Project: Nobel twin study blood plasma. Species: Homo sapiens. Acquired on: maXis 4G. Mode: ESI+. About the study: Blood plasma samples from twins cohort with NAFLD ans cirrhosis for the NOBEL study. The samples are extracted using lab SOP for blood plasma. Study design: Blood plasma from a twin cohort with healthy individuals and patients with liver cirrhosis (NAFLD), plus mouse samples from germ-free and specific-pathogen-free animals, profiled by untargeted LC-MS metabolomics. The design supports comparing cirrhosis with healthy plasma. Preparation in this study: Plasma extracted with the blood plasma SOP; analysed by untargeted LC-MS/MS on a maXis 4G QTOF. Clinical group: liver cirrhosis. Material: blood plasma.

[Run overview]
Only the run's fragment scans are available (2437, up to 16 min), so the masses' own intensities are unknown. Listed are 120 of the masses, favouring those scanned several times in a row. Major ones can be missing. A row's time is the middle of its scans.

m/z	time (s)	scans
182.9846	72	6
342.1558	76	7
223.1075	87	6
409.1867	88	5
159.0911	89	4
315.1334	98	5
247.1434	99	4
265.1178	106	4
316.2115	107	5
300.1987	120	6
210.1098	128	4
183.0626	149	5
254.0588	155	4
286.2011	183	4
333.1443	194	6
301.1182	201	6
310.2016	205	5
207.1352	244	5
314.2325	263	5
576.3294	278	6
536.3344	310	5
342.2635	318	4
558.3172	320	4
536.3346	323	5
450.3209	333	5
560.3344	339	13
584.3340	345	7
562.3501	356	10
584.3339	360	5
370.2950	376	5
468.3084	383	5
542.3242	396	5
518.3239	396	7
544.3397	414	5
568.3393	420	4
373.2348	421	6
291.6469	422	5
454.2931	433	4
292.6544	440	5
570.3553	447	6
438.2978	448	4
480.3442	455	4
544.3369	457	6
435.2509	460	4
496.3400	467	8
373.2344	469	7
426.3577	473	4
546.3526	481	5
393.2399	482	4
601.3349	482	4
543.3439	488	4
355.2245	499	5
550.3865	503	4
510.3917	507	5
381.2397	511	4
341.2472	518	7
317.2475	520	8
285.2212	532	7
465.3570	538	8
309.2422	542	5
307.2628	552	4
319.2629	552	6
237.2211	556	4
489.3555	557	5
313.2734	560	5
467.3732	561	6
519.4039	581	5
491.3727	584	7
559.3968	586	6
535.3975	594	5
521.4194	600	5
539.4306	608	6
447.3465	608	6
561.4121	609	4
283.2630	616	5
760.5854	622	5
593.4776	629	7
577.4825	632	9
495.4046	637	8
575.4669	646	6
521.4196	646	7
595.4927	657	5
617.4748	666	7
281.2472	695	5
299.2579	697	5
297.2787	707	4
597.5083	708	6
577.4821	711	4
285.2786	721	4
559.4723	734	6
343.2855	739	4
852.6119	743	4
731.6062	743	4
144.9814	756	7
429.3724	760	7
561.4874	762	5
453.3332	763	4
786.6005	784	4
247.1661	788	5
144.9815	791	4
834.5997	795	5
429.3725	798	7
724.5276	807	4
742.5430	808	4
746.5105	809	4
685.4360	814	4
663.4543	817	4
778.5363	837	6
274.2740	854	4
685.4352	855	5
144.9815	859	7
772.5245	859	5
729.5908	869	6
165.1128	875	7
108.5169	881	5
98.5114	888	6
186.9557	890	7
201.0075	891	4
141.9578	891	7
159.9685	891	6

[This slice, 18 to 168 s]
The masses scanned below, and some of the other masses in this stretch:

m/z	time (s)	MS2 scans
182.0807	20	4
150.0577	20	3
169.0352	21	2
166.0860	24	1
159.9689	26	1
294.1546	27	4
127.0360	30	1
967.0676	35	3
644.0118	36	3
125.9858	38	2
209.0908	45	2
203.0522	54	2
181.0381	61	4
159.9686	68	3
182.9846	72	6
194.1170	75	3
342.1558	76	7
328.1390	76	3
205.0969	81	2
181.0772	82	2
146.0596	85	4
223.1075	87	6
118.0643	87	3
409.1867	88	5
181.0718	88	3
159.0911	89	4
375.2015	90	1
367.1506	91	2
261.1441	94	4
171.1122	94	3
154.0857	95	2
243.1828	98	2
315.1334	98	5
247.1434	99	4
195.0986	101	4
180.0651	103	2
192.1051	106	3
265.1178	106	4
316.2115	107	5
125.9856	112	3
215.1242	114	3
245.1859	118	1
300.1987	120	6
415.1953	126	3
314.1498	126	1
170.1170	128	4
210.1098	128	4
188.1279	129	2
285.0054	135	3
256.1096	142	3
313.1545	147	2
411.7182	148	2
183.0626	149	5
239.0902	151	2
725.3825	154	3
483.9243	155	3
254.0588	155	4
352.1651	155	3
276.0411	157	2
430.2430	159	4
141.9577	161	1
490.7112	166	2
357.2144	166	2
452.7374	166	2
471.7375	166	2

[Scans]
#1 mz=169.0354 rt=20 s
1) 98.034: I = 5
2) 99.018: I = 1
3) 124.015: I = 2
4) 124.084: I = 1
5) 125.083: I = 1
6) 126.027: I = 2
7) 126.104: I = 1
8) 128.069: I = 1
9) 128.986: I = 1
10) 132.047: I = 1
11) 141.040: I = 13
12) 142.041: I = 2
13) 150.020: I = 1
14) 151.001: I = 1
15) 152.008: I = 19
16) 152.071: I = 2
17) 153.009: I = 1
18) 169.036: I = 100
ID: [M+H]+ of C5H4N4O3, probably Uric acid, O=c1[nH]c(=O)c2[nH]c(O)nc2[nH]1.
Candidates for C5H4N4O3 [M+H]+, with the chance of each:
  71% Uric acid, O=c1[nH]c(=O)c2[nH]c(O)nc2[nH]1
  3% 2,4-dihydro-1H-pyrazolo[4,3-d]pyrimidine-3,5,7-trione, O=c1[nH]c(=O)c2[nH][nH]c(=O)c2[nH]1
  26% not listed
Peak assignments:
  98.034: C3H4N3O+ (C2HNO2 lost)
  99.018: C3H3N2O2+ (C2H2N2O lost)
  141.040: C4H5N4O2+ (CO lost)
  169.036: C5H5N4O3+ (precursor)

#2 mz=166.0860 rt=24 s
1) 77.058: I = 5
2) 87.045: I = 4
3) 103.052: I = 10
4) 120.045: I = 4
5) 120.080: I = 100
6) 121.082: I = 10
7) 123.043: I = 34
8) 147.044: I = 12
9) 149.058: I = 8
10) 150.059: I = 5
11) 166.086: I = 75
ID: [M+H]+ of C9H11NO2; best candidate, uncertain: Phenylalanine, NC(Cc1ccccc1)C(=O)O. A better scan would help confirm this.
Candidates for C9H11NO2 [M+H]+, with the chance of each:
  60% Phenylalanine, NC(Cc1ccccc1)C(=O)O
  40% not listed
Peak assignments:
  120.080: C8H10N+ (CH2O2 lost)
  123.043: C7H7O2+ (C2H5N lost)
  166.086: C9H12NO2+ (precursor)

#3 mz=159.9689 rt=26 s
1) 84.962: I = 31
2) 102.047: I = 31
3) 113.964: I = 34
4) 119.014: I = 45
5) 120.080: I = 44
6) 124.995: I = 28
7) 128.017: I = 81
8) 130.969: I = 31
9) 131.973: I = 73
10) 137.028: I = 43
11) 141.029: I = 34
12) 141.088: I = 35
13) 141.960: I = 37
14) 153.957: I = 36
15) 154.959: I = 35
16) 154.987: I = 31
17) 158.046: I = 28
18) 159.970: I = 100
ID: Best ion formula, uncertain: C4H2NO4S+. A better scan would help confirm this. Much of the strong signal is not assigned to this ion.

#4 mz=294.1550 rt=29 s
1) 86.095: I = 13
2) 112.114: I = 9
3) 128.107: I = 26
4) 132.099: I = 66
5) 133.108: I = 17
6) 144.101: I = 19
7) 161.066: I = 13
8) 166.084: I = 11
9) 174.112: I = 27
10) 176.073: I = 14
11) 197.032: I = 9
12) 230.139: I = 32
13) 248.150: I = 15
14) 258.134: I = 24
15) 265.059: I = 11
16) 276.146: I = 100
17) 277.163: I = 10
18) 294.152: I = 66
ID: The ion is C12H24NO7+.

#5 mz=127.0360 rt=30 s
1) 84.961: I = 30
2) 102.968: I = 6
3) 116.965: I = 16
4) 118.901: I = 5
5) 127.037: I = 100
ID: Best ion formula, uncertain: C4H8NaO3+. A better scan would help confirm this.

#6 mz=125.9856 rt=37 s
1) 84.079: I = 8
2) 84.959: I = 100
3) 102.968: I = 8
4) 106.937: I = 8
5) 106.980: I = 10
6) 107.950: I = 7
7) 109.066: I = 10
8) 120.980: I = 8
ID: Likely calcium adduct ion: CaC3H4NO2+.

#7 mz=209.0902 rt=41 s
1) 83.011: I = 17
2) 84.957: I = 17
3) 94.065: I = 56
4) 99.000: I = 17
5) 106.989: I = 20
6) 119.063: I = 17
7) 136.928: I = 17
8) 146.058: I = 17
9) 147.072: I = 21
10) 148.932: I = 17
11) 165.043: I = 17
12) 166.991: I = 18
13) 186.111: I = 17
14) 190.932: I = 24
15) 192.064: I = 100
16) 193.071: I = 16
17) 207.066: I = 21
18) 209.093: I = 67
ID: Precursor loses NH3 to 192.064. By mass alone: 94.065 C6H8N+.

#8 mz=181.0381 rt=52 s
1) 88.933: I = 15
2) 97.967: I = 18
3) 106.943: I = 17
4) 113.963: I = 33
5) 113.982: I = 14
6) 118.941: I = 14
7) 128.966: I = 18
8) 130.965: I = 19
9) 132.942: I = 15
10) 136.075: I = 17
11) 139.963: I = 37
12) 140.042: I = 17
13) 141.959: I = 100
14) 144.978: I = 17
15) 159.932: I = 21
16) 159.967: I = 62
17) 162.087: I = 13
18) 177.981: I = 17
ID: Likely inorganic or metal-containing ion.

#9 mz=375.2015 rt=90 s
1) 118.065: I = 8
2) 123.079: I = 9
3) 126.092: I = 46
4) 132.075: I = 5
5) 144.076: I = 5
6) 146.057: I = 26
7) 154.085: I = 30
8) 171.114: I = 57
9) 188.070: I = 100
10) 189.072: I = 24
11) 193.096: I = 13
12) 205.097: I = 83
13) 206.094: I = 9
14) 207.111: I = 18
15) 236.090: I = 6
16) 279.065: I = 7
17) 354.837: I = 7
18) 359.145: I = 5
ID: By mass alone: 144.076 C5H10N3O2+, 118.065 C8H8N+.

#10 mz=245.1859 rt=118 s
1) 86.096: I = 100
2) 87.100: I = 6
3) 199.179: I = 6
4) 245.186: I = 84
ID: Putatively Leucylleucine (C12H24N2O3, [M+H]+): OC(=O)C(CC(C)C)NC(=O)C(N)CC(C)C The isomer H-Leu-Ile-OH (CCC(C)C(NC(=O)C(N)CC(C)C)C(=O)O) fits about as well.
Peak assignments:
  86.096: C5H12N+
  199.179: C11H23N2O+ (CH2O2 lost)
  245.186: C12H25N2O3+ (precursor)

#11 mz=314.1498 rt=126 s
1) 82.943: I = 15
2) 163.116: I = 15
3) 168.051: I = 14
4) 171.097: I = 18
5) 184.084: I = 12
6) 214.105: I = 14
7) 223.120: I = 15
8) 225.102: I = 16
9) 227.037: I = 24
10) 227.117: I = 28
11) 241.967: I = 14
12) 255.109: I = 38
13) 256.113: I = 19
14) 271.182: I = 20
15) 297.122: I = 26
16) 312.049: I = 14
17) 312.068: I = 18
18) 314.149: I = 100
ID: Best ion formula, uncertain: C17H20N3O3+. Much of the strong signal is not assigned to this ion.

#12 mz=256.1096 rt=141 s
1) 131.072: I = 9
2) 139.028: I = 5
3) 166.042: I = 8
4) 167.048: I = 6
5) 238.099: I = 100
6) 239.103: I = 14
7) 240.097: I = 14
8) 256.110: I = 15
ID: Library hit: Radafaxine; C13H18ClNO2; [M+H]+; CC1NC(C)(C)COC1(O)c1cccc(Cl)c1. The isomer hydroxybupropion (CC(NC(C)(C)CO)C(=O)c1cccc(Cl)c1) fits about as well.
Peak assignments:
  166.042: C9H9ClN+ (C4H10O2 lost)
  238.099: C13H17ClNO+ (H2O lost)
  256.110: C13H19ClNO2+ (precursor)

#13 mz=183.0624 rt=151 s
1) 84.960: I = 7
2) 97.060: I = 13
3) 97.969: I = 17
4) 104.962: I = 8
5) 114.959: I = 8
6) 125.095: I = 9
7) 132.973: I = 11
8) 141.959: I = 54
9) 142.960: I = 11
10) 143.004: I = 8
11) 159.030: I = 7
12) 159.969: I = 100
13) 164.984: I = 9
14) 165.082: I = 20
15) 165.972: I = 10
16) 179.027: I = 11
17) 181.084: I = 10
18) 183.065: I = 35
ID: Likely inorganic or metal-containing ion. A better scan would help confirm this.

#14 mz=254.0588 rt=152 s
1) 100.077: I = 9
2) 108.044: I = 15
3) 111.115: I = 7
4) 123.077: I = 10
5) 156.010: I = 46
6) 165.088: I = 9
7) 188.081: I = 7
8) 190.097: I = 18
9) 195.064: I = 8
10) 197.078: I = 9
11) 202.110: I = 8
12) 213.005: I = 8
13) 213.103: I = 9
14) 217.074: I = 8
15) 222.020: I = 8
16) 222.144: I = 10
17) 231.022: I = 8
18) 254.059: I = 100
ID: Ion C10H12N3O3S+, likely [M+H]+ of C10H11N3O3S; structure open.

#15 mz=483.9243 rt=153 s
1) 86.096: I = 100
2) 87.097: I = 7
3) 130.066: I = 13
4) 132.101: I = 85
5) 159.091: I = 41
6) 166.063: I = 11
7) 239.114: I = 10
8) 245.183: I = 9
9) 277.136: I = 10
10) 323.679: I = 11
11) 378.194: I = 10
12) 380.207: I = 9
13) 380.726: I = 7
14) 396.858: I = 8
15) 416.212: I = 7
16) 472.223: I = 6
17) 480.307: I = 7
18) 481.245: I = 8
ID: By mass alone: 159.091 C10H11N2+, 132.101 C6H14NO2+, 86.096 C5H12N+.

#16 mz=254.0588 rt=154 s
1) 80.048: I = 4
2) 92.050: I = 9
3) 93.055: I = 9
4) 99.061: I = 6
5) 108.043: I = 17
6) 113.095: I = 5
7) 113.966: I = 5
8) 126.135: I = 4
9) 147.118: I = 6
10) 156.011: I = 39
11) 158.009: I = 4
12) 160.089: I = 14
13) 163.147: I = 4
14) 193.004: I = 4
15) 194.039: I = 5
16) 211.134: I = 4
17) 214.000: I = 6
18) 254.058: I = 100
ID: Ion C10H12N3O3S+, likely [M+H]+ of C10H11N3O3S; structure open.

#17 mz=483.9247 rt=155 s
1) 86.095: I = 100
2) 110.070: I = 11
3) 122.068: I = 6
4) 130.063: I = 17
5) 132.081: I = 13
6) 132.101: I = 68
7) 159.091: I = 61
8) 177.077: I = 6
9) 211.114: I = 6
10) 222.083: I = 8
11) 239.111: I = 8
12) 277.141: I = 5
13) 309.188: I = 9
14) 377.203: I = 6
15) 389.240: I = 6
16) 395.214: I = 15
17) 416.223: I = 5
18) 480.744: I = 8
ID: By mass alone: 159.091 C10H11N2+, 132.081 C9H10N+, 86.095 C5H12N+.

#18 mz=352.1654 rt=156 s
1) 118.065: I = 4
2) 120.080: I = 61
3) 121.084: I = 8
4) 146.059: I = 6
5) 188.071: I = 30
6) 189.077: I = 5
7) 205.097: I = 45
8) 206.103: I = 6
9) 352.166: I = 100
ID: By mass alone: 120.080 C8H10N+, 118.065 C8H8N+.

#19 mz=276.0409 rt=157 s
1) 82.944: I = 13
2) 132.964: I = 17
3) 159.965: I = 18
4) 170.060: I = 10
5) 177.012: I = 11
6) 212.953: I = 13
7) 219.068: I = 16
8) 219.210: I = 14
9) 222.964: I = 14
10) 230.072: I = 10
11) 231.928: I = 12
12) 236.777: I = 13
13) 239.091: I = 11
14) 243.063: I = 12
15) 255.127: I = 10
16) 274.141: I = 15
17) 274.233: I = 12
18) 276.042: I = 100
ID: Elutes with scan 14, and the two masses fit one molecule, C10H11N3O3S, as [M+H]+ there and [M+Na]+ here. So this ion is probably C10H11N3NaO3S+.

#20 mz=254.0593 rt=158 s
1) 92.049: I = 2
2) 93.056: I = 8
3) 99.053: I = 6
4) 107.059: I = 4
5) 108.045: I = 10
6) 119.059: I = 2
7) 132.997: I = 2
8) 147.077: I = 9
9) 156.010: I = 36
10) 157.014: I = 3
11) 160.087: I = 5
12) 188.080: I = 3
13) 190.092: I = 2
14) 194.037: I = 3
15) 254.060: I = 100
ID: Tentative formulas, best first: C10H12N3O3S+, score 0.42. By mass alone: 107.059 C6H7N2+.

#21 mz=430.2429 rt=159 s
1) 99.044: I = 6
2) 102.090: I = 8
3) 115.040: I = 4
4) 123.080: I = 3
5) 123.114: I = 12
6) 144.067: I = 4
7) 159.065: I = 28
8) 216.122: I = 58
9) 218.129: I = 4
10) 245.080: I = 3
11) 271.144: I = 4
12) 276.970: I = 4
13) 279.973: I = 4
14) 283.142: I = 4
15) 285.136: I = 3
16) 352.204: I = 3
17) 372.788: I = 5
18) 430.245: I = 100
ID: By mass alone: 123.080 C8H11O+, 99.044 C5H7O2+.

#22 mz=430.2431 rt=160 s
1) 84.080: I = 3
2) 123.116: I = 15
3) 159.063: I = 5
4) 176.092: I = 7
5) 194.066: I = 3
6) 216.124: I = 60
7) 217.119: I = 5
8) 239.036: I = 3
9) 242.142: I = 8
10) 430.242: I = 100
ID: The ion is C21H36NO8+. A better scan would help confirm this.

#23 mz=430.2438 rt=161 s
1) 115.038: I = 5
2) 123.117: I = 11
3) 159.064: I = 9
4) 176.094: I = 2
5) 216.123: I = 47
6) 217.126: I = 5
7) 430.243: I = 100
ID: Best ion formula, uncertain: C21H36NO8+. A better scan would help confirm this.
Peak assignments:
  115.038: C5H7O3+
  123.117: C9H15+
  159.064: C7H11O4+
  216.123: C10H18NO4+
  430.243: C21H36NO8+ (precursor)

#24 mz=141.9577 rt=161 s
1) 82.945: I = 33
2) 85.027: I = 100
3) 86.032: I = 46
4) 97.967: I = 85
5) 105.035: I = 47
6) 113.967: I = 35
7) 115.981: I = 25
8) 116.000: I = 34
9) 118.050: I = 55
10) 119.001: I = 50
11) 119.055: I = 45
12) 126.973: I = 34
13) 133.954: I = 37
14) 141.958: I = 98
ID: Precursor loses CO2 to 97.967.

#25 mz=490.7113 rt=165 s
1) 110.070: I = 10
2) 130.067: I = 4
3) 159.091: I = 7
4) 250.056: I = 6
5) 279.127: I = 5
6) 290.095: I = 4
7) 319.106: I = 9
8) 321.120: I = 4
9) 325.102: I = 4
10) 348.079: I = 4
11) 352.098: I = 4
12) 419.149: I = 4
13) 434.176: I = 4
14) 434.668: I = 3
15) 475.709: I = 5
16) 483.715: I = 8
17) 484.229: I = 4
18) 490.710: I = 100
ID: By mass alone: 159.091 C10H11N2+, 110.070 C5H8N3+.

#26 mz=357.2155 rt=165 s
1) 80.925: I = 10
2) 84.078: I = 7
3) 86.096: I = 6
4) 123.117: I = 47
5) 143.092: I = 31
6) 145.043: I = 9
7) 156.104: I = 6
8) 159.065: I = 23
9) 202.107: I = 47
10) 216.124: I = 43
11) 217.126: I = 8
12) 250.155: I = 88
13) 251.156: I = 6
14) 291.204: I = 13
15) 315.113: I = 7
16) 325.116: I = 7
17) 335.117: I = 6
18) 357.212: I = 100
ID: By mass alone: 143.092 C5H11N4O+, 86.096 C5H12N+.

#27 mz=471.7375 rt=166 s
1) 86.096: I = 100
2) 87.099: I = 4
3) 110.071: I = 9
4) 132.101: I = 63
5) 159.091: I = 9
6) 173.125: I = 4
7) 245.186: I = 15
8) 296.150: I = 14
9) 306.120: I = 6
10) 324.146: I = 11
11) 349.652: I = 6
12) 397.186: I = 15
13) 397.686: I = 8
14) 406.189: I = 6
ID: By mass alone: 159.091 C10H11N2+, 132.101 C6H14NO2+, 110.071 C5H8N3+, 86.096 C5H12N+.

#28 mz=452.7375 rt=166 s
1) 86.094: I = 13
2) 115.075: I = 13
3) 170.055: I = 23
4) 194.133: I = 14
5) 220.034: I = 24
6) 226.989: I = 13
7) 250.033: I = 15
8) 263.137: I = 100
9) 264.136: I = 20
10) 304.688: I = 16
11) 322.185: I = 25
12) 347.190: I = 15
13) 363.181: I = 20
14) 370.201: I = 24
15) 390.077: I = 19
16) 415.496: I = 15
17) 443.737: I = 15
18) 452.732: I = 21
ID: By mass alone: 170.055 C6H8N3O3+, 115.075 C6H11O2+.

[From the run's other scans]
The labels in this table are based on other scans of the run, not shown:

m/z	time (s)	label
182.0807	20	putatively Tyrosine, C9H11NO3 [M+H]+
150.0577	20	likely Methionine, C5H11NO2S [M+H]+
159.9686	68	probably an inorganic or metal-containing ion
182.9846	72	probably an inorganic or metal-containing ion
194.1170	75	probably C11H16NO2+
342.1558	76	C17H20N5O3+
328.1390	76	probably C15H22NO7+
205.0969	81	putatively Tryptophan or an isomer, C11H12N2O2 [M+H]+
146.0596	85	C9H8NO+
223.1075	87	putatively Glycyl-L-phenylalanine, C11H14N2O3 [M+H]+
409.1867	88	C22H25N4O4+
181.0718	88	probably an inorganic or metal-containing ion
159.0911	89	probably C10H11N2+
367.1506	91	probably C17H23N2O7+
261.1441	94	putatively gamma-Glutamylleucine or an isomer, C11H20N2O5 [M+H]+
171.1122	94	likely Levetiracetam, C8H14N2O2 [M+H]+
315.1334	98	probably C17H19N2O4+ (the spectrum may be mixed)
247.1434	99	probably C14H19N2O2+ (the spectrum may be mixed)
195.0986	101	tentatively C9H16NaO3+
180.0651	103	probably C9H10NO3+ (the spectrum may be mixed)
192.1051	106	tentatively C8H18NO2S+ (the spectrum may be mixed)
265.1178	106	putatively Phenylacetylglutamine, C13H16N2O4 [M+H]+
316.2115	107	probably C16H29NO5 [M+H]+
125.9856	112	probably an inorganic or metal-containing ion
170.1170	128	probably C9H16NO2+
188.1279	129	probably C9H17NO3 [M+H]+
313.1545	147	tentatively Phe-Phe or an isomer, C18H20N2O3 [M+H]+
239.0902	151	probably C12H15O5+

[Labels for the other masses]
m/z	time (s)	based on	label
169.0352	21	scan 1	likely Uric acid, C5H4N4O3 [M+H]+
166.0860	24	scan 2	tentatively Phenylalanine, C9H11NO2 [M+H]+
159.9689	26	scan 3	tentatively C4H2NO4S+ (the spectrum may be mixed)
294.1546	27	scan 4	probably C12H24NO7+
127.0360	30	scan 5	tentatively C4H8NaO3+
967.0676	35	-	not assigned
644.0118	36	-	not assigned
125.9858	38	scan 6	probably a calcium adduct ion
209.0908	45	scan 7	not assigned
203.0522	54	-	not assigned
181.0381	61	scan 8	probably an inorganic or metal-containing ion
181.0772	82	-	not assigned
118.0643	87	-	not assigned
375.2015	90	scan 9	not assigned
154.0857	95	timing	probably [M+H-NH3]+ of the molecule that gives 171.1122 (likely Levetiracetam)
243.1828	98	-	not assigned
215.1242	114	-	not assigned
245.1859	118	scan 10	putatively Leucylleucine or an isomer, C12H24N2O3 [M+H]+
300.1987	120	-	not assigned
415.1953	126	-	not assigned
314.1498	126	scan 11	tentatively C17H20N3O3+ (the spectrum may be mixed)
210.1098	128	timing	probably [M+Na]+ of the molecule that gives 188.1279 (C9H17NO3)
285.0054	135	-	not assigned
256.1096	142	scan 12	putatively Radafaxine or an isomer, C13H18ClNO2 [M+H]+
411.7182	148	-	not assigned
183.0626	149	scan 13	probably an inorganic or metal-containing ion
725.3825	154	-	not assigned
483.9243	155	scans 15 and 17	not assigned
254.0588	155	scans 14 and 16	probably C10H11N3O3S [M+H]+
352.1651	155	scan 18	not assigned
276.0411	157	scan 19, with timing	probably [M+Na]+ of the molecule that gives 254.0588 (C10H11N3O3S)
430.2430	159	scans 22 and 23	probably C21H36NO8+
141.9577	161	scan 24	not assigned
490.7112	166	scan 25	not assigned
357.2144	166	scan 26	not assigned
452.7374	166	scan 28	not assigned
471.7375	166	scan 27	not assigned

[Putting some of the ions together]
- At 94 s, 2 masses probably come from one molecule, likely Levetiracetam (C8H14N2O2): 171.1122 [M+H]+ and 154.0857 [M+H-NH3]+.
- At 129 s, 2 masses probably come from one molecule, C9H17NO3: 188.1279 [M+H]+ and 210.1098 [M+Na]+.
- At 155 s, 2 masses probably come from one molecule, C10H11N3O3S: 254.0588 [M+H]+ and 276.0411 [M+Na]+.